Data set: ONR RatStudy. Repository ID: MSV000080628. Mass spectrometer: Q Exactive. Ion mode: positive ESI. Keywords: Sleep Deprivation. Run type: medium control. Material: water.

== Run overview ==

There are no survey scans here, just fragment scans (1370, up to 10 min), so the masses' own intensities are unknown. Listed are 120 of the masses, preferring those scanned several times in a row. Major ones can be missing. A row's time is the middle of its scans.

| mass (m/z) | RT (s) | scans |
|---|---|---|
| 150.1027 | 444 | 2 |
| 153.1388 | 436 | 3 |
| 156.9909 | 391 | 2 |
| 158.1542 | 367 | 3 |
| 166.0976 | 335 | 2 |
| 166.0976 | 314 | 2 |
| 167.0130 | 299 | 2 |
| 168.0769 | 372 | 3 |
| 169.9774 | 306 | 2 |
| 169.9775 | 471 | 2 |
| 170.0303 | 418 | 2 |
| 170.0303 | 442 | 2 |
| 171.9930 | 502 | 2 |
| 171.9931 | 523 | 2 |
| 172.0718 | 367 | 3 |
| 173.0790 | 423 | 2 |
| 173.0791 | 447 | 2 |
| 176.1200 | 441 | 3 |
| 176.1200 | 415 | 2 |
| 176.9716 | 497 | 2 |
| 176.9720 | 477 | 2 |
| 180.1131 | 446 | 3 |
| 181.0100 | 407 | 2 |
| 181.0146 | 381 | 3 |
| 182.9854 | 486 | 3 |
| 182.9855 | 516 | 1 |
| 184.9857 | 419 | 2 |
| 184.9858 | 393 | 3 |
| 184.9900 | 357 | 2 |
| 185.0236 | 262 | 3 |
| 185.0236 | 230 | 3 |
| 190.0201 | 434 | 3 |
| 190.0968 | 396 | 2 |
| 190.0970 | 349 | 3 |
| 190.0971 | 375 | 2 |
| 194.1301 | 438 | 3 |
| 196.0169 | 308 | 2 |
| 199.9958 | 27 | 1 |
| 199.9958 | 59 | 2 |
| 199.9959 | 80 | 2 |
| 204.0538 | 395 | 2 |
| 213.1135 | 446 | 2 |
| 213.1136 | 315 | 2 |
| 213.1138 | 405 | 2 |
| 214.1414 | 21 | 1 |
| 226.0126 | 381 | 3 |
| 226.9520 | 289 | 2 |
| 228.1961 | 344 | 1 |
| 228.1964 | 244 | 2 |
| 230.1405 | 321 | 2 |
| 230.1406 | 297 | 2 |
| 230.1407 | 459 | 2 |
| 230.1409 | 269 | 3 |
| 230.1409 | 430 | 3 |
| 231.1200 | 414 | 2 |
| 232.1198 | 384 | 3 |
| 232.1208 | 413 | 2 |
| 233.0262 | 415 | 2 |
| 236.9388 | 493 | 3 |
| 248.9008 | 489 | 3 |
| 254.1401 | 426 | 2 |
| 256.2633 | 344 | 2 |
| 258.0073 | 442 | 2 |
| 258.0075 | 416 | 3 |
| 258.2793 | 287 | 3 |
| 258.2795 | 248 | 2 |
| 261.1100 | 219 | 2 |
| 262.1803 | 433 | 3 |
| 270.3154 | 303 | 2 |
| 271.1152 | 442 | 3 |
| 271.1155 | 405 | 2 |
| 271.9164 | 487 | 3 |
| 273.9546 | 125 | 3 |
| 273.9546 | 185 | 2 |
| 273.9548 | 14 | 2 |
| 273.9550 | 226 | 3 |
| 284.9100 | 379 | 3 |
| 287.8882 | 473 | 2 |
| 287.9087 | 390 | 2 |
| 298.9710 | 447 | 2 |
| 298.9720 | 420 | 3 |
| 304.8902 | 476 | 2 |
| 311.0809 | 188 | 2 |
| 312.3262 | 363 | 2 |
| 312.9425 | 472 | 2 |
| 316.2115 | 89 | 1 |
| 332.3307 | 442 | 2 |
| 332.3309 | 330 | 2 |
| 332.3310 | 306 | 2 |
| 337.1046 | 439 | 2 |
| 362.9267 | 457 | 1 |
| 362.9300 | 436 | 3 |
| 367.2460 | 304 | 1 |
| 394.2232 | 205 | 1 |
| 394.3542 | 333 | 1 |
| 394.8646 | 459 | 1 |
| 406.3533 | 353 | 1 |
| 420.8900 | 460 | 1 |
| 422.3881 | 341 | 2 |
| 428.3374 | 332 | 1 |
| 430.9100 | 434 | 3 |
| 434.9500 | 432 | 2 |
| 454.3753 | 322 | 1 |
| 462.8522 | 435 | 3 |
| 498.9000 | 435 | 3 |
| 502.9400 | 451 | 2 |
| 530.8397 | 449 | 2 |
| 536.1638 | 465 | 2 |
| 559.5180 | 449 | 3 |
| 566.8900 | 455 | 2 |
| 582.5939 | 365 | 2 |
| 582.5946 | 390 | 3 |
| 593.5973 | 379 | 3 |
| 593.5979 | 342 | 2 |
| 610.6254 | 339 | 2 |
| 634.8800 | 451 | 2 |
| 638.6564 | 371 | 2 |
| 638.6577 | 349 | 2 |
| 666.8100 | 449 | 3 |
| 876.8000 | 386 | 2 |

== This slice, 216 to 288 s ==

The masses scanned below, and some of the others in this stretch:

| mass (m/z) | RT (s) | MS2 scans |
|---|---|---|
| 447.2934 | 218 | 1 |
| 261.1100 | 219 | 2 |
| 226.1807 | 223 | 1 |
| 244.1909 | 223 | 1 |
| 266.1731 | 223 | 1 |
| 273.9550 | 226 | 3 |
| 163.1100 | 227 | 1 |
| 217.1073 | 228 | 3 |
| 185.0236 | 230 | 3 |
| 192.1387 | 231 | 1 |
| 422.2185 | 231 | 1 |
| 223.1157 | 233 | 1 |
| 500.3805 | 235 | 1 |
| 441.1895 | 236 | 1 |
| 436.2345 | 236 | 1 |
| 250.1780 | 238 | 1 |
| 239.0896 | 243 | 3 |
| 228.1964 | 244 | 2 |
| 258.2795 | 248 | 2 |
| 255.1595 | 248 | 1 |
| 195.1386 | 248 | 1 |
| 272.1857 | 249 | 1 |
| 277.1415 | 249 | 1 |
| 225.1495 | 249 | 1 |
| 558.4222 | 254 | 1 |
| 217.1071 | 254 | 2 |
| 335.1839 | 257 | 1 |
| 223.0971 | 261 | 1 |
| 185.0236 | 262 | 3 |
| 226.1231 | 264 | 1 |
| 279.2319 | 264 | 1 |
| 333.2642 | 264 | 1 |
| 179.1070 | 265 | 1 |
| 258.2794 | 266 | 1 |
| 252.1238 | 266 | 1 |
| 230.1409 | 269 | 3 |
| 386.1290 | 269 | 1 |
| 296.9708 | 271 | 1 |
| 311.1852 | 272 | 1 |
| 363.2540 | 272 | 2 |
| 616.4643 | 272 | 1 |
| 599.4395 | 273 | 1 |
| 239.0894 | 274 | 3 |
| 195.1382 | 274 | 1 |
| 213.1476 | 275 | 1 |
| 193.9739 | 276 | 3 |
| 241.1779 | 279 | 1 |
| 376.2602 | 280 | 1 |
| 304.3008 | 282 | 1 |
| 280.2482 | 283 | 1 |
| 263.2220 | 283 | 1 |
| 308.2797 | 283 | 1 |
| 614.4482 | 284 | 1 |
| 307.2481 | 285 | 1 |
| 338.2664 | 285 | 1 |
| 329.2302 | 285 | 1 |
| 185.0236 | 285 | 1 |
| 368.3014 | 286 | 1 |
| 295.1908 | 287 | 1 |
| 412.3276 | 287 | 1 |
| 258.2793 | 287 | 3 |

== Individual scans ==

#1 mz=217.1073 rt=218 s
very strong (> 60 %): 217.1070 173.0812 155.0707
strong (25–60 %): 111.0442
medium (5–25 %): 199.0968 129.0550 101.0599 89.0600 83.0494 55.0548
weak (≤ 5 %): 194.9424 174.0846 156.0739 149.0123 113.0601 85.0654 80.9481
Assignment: The ion is C10H17O5+.
Peaks:
  55.0548: C4H7+
  83.0494: C5H7O+
  85.0654: C5H9O+
  89.0600: C4H9O2+
  101.0599: C5H9O2+
  111.0442: C6H7O2+
  129.0550: C6H9O3+ loss of C4H8O2
  155.0707: C8H11O3+ loss of C2H6O2
  173.0812: C8H13O4+ loss of C2H4O
  199.0968: C10H15O4+ loss of H2O
  217.1070: C10H17O5+ (precursor)

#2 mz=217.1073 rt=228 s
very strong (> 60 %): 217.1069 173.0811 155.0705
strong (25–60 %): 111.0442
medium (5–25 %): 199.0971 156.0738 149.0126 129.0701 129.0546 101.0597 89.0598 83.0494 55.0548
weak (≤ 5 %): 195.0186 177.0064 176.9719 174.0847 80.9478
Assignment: The ion is C10H17O5+.
Peaks:
  55.0548: C4H7+
  83.0494: C5H7O+
  89.0598: C4H9O2+
  101.0597: C5H9O2+
  111.0442: C6H7O2+
  129.0546: C6H9O3+ loss of C4H8O2
  155.0705: C8H11O3+ loss of C2H6O2
  173.0811: C8H13O4+ loss of C2H4O
  199.0971: C10H15O4+ loss of H2O
  217.1069: C10H17O5+ (precursor)

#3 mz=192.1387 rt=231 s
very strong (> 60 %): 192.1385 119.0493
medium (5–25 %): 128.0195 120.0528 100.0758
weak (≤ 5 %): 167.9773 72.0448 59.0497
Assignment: The ion is C12H18NO+.
Peaks:
  59.0497: C3H7O+
  100.0758: C5H10NO+ loss of C7H8
  119.0493: C8H7O+ loss of C4H11N
  192.1385: C12H18NO+ (precursor)

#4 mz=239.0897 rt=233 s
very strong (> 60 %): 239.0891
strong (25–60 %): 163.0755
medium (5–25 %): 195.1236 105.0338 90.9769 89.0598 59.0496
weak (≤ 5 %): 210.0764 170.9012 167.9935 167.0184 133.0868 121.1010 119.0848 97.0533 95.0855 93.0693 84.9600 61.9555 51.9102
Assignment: The ion is C10H16NaO5+. This ion alone may not settle the call.
Peaks:
  59.0496: C3H7O+
  89.0598: C4H9O2+
  93.0693: C7H9+
  95.0855: C7H11+
  105.0338: C7H5O+
  119.0848: C9H11+
  121.1010: C9H13+
  133.0868: C6H13O3+
  163.0755: C10H11O2+
  239.0891: C10H16NaO5+ (precursor)

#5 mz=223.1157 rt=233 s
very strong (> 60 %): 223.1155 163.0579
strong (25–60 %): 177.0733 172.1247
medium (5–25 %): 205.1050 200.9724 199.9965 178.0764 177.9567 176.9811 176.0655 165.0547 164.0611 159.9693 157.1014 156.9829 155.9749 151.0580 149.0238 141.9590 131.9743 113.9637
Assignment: Ion formula probably C13H19OS+. This spectrum alone may not be enough to confirm it.
Peaks:
  151.0580: C9H11S+ loss of C4H8O
  157.1014: C12H13+
  163.0579: C10H11S+ loss of C3H8O
  172.1247: C13H16+•
  176.0655: C11H12S+•
  177.0733: C11H13S+ loss of C2H6O
  205.1050: C13H17S+ loss of H2O
  223.1155: C13H19OS+ (precursor)

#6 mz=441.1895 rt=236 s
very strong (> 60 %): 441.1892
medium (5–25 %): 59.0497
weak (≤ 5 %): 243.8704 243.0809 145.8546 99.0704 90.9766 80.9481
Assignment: The ion is C23H30NaO7+. This ion alone may not settle the call.

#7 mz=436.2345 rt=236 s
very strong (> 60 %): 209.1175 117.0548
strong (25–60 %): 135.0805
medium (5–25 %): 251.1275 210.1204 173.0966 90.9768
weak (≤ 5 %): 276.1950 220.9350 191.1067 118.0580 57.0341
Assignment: C23H34NO7+; most likely C23H30O7 as [M+NH4]+. No structure assigned.
Chance of each structure for C23H30O7 [M+NH4]+:
  CC(=O)OCC(O)COc1ccc(C(C)(C)c2ccc(OCC(O)CO)cc2)cc1 (in silico), p=0.20
  CC(=O)OC(CO)COc1ccc(C(C)(C)c2ccc(OCC(O)CO)cc2)cc1 (in silico), p=0.04
  none of these, p=0.76
Peaks:
  57.0341: C3H5O+
  117.0548: C5H9O3+
  135.0805: C9H11O+
  173.0966: C12H13O+
  191.1067: C12H15O2+
  209.1175: C12H17O3+
  251.1275: C14H19O4+

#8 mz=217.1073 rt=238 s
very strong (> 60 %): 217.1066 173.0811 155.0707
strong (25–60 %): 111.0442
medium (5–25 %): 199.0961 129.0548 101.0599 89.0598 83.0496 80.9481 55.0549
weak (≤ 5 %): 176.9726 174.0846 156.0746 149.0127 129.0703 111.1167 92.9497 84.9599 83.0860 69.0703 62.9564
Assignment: The ion is C10H17O5+.
Peaks:
  55.0549: C4H7+
  69.0703: C5H9+
  83.0496: C5H7O+
  89.0598: C4H9O2+
  101.0599: C5H9O2+
  111.0442: C6H7O2+
  111.1167: C8H15+
  129.0548: C6H9O3+ loss of C4H8O2
  155.0707: C8H11O3+ loss of C2H6O2
  173.0811: C8H13O4+ loss of C2H4O
  199.0961: C10H15O4+ loss of H2O
  217.1066: C10H17O5+ (precursor)

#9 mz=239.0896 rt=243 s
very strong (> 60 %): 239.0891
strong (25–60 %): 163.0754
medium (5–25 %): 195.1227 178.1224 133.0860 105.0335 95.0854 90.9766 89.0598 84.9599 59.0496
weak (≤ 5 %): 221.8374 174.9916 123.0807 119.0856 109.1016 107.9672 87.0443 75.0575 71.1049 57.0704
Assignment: The ion is C10H16NaO5+. This ion alone may not settle the call.
Peaks:
  57.0704: C4H9+
  59.0496: C3H7O+
  87.0443: C4H7O2+
  89.0598: C4H9O2+
  95.0854: C7H11+
  105.0335: C7H5O+
  109.1016: C8H13+
  119.0856: C9H11+
  123.0807: C8H11O+
  133.0860: C6H13O3+
  163.0754: C10H11O2+
  239.0891: C10H16NaO5+ (precursor)

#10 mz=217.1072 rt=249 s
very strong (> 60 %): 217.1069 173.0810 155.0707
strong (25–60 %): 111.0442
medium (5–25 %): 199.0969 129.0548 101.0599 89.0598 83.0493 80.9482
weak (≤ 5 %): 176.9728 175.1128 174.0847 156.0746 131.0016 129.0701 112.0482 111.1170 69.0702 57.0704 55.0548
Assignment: The ion is C10H17O5+.
Peaks:
  55.0548: C4H7+
  57.0704: C4H9+
  83.0493: C5H7O+
  89.0598: C4H9O2+
  101.0599: C5H9O2+
  111.0442: C6H7O2+
  111.1170: C8H15+
  129.0548: C6H9O3+ loss of C4H8O2
  155.0707: C8H11O3+ loss of C2H6O2
  173.0810: C8H13O4+ loss of C2H4O
  199.0969: C10H15O4+ loss of H2O
  217.1069: C10H17O5+ (precursor)

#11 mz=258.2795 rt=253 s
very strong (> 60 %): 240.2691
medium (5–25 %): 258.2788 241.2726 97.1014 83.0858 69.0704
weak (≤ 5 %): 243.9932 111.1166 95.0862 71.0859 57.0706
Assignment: C16H36NO+; most likely C16H35NO as [M+H]+. No structure assigned.
Chance of each structure for C16H35NO [M+H]+:
  1-aminohexadecan-2-ol, CCCCCCCCCCCCCCC(O)CN, p=0.22
  CCCCCCCCCCCCC(O)CCCN (in silico), p=0.03
  none of these, p=0.75
Peaks:
  57.0706: C4H9+
  69.0704: C5H9+
  71.0859: C5H11+
  83.0858: C6H11+
  97.1014: C7H13+
  240.2691: C16H34N+ loss of H2O
  258.2788: C16H36NO+ (precursor)

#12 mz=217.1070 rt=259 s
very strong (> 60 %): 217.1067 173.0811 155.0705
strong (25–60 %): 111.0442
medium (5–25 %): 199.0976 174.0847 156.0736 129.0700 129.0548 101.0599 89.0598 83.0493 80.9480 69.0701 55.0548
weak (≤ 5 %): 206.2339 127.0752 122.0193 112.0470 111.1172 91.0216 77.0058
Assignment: The ion is C10H17O5+.
Peaks:
  55.0548: C4H7+
  69.0701: C5H9+
  83.0493: C5H7O+
  89.0598: C4H9O2+
  101.0599: C5H9O2+
  111.0442: C6H7O2+
  111.1172: C8H15+
  127.0752: C7H11O2+ loss of C3H6O3
  129.0548: C6H9O3+ loss of C4H8O2
  155.0705: C8H11O3+ loss of C2H6O2
  173.0811: C8H13O4+ loss of C2H4O
  199.0976: C10H15O4+ loss of H2O
  217.1067: C10H17O5+ (precursor)

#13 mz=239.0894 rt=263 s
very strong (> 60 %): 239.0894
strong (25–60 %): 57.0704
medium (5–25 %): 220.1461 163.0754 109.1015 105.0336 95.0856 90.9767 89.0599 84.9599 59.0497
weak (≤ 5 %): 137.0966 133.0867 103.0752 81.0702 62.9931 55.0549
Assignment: The ion is C10H16NaO5+. This ion alone may not settle the call.
Peaks:
  55.0549: C4H7+
  57.0704: C4H9+
  59.0497: C3H7O+
  81.0702: C6H9+
  89.0599: C4H9O2+
  95.0856: C7H11+
  103.0752: C5H11O2+
  105.0336: C7H5O+
  109.1015: C8H13+
  133.0867: C6H13O3+
  137.0966: C9H13O+
  163.0754: C10H11O2+
  239.0894: C10H16NaO5+ (precursor)

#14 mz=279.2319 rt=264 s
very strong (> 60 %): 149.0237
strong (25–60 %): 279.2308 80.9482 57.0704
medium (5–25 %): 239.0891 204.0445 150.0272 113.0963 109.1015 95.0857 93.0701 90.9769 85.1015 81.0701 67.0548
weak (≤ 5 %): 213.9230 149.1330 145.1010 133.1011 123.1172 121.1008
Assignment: The ion is C18H31O2+.

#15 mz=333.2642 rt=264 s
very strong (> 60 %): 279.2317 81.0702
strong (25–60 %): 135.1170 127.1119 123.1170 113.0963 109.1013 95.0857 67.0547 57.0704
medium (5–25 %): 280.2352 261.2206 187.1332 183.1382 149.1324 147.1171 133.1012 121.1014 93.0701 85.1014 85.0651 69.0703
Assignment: C18H37O5+; most likely C18H36O5 as [M+H]+. No structure assigned. Likely class: Fatty Acyls.
Chance of each structure for C18H36O5 [M+H]+:
  9,11,12-trihydroxyoctadecanoic acid, CCCCCCC(O)C(O)CC(O)CCCCCCCC(=O)O, p=0.09
  10,11,12-trihydroxyoctadecanoic acid, CCCCCCC(O)C(O)C(O)CCCCCCCCC(=O)O, p=0.06
  9,10,12-trihydroxyoctadecanoic acid, CCCCCCC(O)CC(O)C(O)CCCCCCCC(=O)O, p=0.05
  none of these, p=0.80
Peaks:
  57.0704: C4H9+
  67.0547: C5H7+
  69.0703: C5H9+
  81.0702: C6H9+
  85.0651: C5H9O+
  85.1014: C6H13+
  93.0701: C7H9+
  95.0857: C7H11+
  109.1013: C8H13+
  113.0963: C7H13O+
  121.1014: C9H13+
  123.1170: C9H15+
  127.1119: C8H15O+
  133.1012: C10H13+
  135.1170: C10H15+
  147.1171: C11H15+
  149.1324: C11H17+
  183.1382: C11H19O2+
  187.1332: C10H19O3+
  261.2206: C18H29O+
  279.2317: C18H31O2+ loss of 3 H2O

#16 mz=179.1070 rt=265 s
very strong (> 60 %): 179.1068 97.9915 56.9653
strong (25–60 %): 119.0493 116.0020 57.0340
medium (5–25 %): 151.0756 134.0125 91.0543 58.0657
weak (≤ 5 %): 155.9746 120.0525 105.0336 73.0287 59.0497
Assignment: The ion is C11H15O2+. A better scan would help confirm this.

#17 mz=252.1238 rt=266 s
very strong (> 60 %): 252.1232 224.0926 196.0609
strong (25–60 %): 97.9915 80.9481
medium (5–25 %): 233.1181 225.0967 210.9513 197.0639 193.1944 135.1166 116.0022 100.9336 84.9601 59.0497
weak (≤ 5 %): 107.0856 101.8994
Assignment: Likely CCOC(=O)c1cc(C(=O)OCC)c(C)nc1C (C13H17NO4, [M+H]+).
Chance of each structure for C13H17NO4 [M+H]+:
  CCOC(=O)c1cc(C(=O)OCC)c(C)nc1C, p=0.71
  none of these, p=0.29
Peaks:
  59.0497: C3H7O+
  107.0856: C8H11+
  135.1166: C10H15+
  196.0609: C9H10NO4+ loss of C4H8
  224.0926: C11H14NO4+ loss of C2H4
  252.1232: C13H18NO4+ (precursor)

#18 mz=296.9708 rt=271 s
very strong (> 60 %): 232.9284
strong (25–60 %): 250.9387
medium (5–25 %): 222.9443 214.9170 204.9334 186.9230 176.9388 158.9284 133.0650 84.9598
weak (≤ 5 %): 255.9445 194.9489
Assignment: Likely inorganic or metal-containing ion.

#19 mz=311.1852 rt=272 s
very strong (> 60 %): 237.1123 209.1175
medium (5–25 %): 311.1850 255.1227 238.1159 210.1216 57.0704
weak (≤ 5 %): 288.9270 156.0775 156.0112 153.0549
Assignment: C17H27O5+; most likely C17H26O5 as [M+H]+. No structure assigned.
Peaks:
  57.0704: C4H9+
  153.0549: C8H9O3+
  209.1175: C12H17O3+
  237.1123: C13H17O4+ loss of C4H10O
  255.1227: C13H19O5+ loss of C4H8
  311.1850: C17H27O5+ (precursor)

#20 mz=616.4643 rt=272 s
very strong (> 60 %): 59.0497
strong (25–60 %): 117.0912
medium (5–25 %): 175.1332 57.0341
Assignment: Likely PPG (10), CC(O)COC(C)COC(C)COC(C)COC(C)COC(C)COC(C)COC(C)COC(C)COC(C)CO (C30H62O11, [M+NH4]+).
Chance of each structure for C30H62O11 [M+NH4]+:
  PPG (10), CC(O)COC(C)COC(C)COC(C)COC(C)COC(C)COC(C)COC(C)COC(C)COC(C)CO, p=0.81
  CC(O)COC(C)COC(C)COC(C)COC(C)COCC(C)OCC(C)OCC(C)OCC(C)OCC(C)O, p=0.06
  none of these, p=0.13
Peaks:
  57.0341: C3H5O+
  59.0497: C3H7O+
  117.0912: C6H13O2+
  175.1332: C9H19O3+

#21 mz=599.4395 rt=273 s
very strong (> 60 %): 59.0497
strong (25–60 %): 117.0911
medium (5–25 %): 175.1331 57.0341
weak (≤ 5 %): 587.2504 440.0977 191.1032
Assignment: Appears at about the same time as scan 20, and the two masses fit one molecule, C30H62O11, as [M+NH4]+ there and [M+H]+ here. Likely PPG (10), CC(O)COC(C)COC(C)COC(C)COC(C)COC(C)COC(C)COC(C)COC(C)COC(C)CO or a close isomer (C30H62O11, [M+H]+).
Chance of each structure for C30H62O11 [M+H]+:
  PPG (10), CC(O)COC(C)COC(C)COC(C)COC(C)COC(C)COC(C)COC(C)COC(C)COC(C)CO, p=0.44
  CC(O)COC(C)COC(C)COC(C)COC(C)COCC(C)OCC(C)OCC(C)OCC(C)OCC(C)O, p=0.11
  none of these, p=0.45
Peaks:
  57.0341: C3H5O+
  59.0497: C3H7O+
  117.0911: C6H13O2+
  175.1331: C9H19O3+

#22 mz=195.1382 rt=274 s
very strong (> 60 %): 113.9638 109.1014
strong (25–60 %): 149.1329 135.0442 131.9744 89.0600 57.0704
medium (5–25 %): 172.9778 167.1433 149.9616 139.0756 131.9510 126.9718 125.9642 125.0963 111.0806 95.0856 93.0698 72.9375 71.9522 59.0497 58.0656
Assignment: C12H19O2+; most likely C12H18O2 as [M+H]+. No structure assigned.

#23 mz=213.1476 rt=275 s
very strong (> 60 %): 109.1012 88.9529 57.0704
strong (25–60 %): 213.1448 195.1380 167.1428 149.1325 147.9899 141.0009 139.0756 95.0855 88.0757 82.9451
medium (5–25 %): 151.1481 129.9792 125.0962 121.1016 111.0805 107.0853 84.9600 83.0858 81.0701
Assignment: C12H21O3+; most likely C12H20O3 as [M+H]+. No structure assigned.
Peaks:
  57.0704: C4H9+
  81.0701: C6H9+
  83.0858: C6H11+
  95.0855: C7H11+
  107.0853: C8H11+
  109.1012: C8H13+
  111.0805: C7H11O+
  121.1016: C9H13+ loss of C3H8O3
  125.0962: C8H13O+ loss of C4H8O2
  139.0756: C8H11O2+ loss of C4H10O
  149.1325: C11H17+ loss of CH2O2 + H2O
  151.1481: C11H19+ loss of CH2O3
  167.1428: C11H19O+ loss of CH2O2
  195.1380: C12H19O2+ loss of H2O

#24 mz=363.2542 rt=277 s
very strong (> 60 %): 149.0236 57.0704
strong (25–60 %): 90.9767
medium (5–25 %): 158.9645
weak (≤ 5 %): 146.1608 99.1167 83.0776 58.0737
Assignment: Tentatively Diheptyl phthalate, CCCCCCCOC(=O)c1ccccc1C(=O)OCCCCCCC or a related isomer (C22H34O4, [M+H]+). Likely class: Benzene and substituted derivatives.
Peaks:
  57.0704: C4H9+
  99.1167: C7H15+
  149.0236: C8H5O3+

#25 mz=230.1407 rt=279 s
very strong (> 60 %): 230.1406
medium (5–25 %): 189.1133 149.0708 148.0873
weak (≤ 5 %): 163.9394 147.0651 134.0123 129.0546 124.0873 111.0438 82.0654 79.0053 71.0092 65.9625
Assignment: Ion formula probably C12H16N5+.
Peaks:
  82.0654: C5H8N+
  124.0873: C6H10N3+
  148.0873: C8H10N3+ loss of C4H6N2
  149.0708: C6H7N5+•
  189.1133: C10H13N4+ loss of C2H3N
  230.1406: C12H16N5+ (precursor)

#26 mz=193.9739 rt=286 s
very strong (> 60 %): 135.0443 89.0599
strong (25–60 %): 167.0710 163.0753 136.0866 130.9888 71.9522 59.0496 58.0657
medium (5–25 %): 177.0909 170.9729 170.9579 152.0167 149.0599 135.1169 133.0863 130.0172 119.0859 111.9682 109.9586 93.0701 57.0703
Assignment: Unassigned.

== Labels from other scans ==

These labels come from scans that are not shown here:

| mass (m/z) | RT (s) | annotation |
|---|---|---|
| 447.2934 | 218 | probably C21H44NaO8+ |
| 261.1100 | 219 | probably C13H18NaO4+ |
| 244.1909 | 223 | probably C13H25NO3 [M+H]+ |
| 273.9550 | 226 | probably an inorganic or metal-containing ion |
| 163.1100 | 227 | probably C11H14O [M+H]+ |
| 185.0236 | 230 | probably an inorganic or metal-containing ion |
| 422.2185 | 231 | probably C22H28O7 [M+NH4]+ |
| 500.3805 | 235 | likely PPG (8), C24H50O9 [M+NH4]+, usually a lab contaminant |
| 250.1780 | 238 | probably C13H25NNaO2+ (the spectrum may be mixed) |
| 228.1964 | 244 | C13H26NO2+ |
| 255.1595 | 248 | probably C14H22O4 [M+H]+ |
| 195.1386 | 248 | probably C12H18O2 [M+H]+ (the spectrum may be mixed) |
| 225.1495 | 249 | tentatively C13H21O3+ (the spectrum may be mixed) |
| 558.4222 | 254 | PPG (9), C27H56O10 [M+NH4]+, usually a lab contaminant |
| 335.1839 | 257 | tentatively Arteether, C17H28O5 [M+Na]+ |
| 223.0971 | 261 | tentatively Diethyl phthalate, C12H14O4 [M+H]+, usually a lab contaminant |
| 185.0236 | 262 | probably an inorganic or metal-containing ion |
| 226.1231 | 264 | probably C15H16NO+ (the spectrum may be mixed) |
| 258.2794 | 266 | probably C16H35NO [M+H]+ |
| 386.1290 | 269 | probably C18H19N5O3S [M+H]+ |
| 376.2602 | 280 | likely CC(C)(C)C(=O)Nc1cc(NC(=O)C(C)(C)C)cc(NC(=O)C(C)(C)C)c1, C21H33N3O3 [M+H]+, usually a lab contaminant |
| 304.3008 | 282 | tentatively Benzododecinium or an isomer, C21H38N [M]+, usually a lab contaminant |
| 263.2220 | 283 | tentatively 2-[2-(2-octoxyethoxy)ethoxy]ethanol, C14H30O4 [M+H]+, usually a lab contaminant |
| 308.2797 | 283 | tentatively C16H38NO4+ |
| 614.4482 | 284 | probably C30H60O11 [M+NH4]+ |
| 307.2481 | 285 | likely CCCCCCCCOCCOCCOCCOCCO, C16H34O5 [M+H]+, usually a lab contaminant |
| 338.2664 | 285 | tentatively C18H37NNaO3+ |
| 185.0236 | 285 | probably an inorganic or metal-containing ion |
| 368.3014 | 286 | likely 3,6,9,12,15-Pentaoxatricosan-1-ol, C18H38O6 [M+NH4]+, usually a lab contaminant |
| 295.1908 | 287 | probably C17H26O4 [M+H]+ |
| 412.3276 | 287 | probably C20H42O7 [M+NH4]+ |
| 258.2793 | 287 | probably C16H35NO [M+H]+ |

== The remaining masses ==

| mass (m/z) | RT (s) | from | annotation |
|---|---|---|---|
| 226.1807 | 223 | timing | probably [M+H-H2O]+ of the molecule that gives 244.1909 (C13H25NO3) |
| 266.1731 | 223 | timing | probably [M+Na]+ of the molecule that gives 244.1909 (C13H25NO3) |
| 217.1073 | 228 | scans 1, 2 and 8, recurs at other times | C10H17O5+ (perhaps background, or a peak's tail) |
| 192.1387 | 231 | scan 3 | C12H18NO+ |
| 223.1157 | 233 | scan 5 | tentatively C13H19OS+ |
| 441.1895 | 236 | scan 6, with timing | probably [M+Na]+ of the molecule that gives 436.2345 (C23H30O7) |
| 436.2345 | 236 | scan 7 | probably C23H30O7 [M+NH4]+ |
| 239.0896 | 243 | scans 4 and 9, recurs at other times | probably C10H16NaO5+ (perhaps background, or a peak's tail) |
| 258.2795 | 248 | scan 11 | probably C16H35NO [M+H]+ |
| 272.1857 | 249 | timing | probably [M+NH4]+ of the molecule that gives 255.1595 (C14H22O4) |
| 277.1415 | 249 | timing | probably [M+Na]+ of the molecule that gives 255.1595 (C14H22O4) |
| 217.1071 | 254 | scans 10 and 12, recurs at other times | C10H17O5+ (perhaps background, or a peak's tail) |
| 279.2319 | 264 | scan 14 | probably C18H31O2+ |
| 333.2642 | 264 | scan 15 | probably C18H36O5 [M+H]+ |
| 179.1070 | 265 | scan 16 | probably C11H15O2+ |
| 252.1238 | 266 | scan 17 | likely CCOC(=O)c1cc(C(=O)OCC)c(C)nc1C, C13H17NO4 [M+H]+ |
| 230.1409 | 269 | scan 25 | tentatively C12H16N5+ |
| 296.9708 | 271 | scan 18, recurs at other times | probably an inorganic or metal-containing ion (perhaps background, or a peak's tail) |
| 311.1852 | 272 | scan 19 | probably C17H26O5 [M+H]+ |
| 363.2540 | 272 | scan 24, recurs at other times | tentatively Diheptyl phthalate or an isomer, C22H34O4 [M+H]+, usually a lab contaminant (perhaps background, or a peak's tail) |
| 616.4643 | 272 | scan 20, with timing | probably [M+NH4]+ of the molecule that gives 599.4395 (likely PPG (10) or an isomer), usually a lab contaminant |
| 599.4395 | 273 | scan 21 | likely PPG (10) or an isomer, C30H62O11 [M+H]+, usually a lab contaminant |
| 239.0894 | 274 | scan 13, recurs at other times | probably C10H16NaO5+ (perhaps background, or a peak's tail) |
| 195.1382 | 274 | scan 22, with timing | probably [M+H-H2O]+ of the molecule that gives 213.1476 (C12H20O3) |
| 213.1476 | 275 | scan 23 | probably C12H20O3 [M+H]+ |
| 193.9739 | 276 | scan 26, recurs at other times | not assigned (perhaps background, or a peak's tail) |
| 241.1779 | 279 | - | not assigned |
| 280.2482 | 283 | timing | probably [M+NH4]+ of the molecule that gives 263.2220 (tentatively 2-[2-(2-octoxyethoxy)ethoxy]ethanol), usually a lab contaminant |
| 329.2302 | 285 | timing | probably [M+Na]+ of the molecule that gives 307.2481 (likely CCCCCCCCOCCOCCOCCOCCO), usually a lab contaminant |

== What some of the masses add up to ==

- At 223 s, 3 masses probably come from one molecule, C13H25NO3: 244.1909 [M+H]+, 266.1731 [M+Na]+ and 226.1807 [M+H-H2O]+.
- At 236 s, 2 masses probably come from one molecule, C23H30O7: 436.2345 [M+NH4]+ and 441.1895 [M+Na]+.
- At 248 s, 3 masses probably come from one molecule, C14H22O4: 255.1595 [M+H]+, 277.1415 [M+Na]+ and 272.1857 [M+NH4]+.
- At 273 s, 2 masses probably come from one molecule, likely PPG (10) or an isomer (C30H62O11), usually a lab contaminant: 599.4395 [M+H]+ and 616.4643 [M+NH4]+.
- At 275 s, 2 masses probably come from one molecule, C12H20O3: 213.1476 [M+H]+ and 195.1382 [M+H-H2O]+.
- At 283 s, 2 masses probably come from one molecule, tentatively 2-[2-(2-octoxyethoxy)ethoxy]ethanol (C14H30O4), usually a lab contaminant: 263.2220 [M+H]+ and 280.2482 [M+NH4]+.
- At 285 s, 2 masses probably come from one molecule, likely CCCCCCCCOCCOCCOCCOCCO (C16H34O5), usually a lab contaminant: 307.2481 [M+H]+ and 329.2302 [M+Na]+.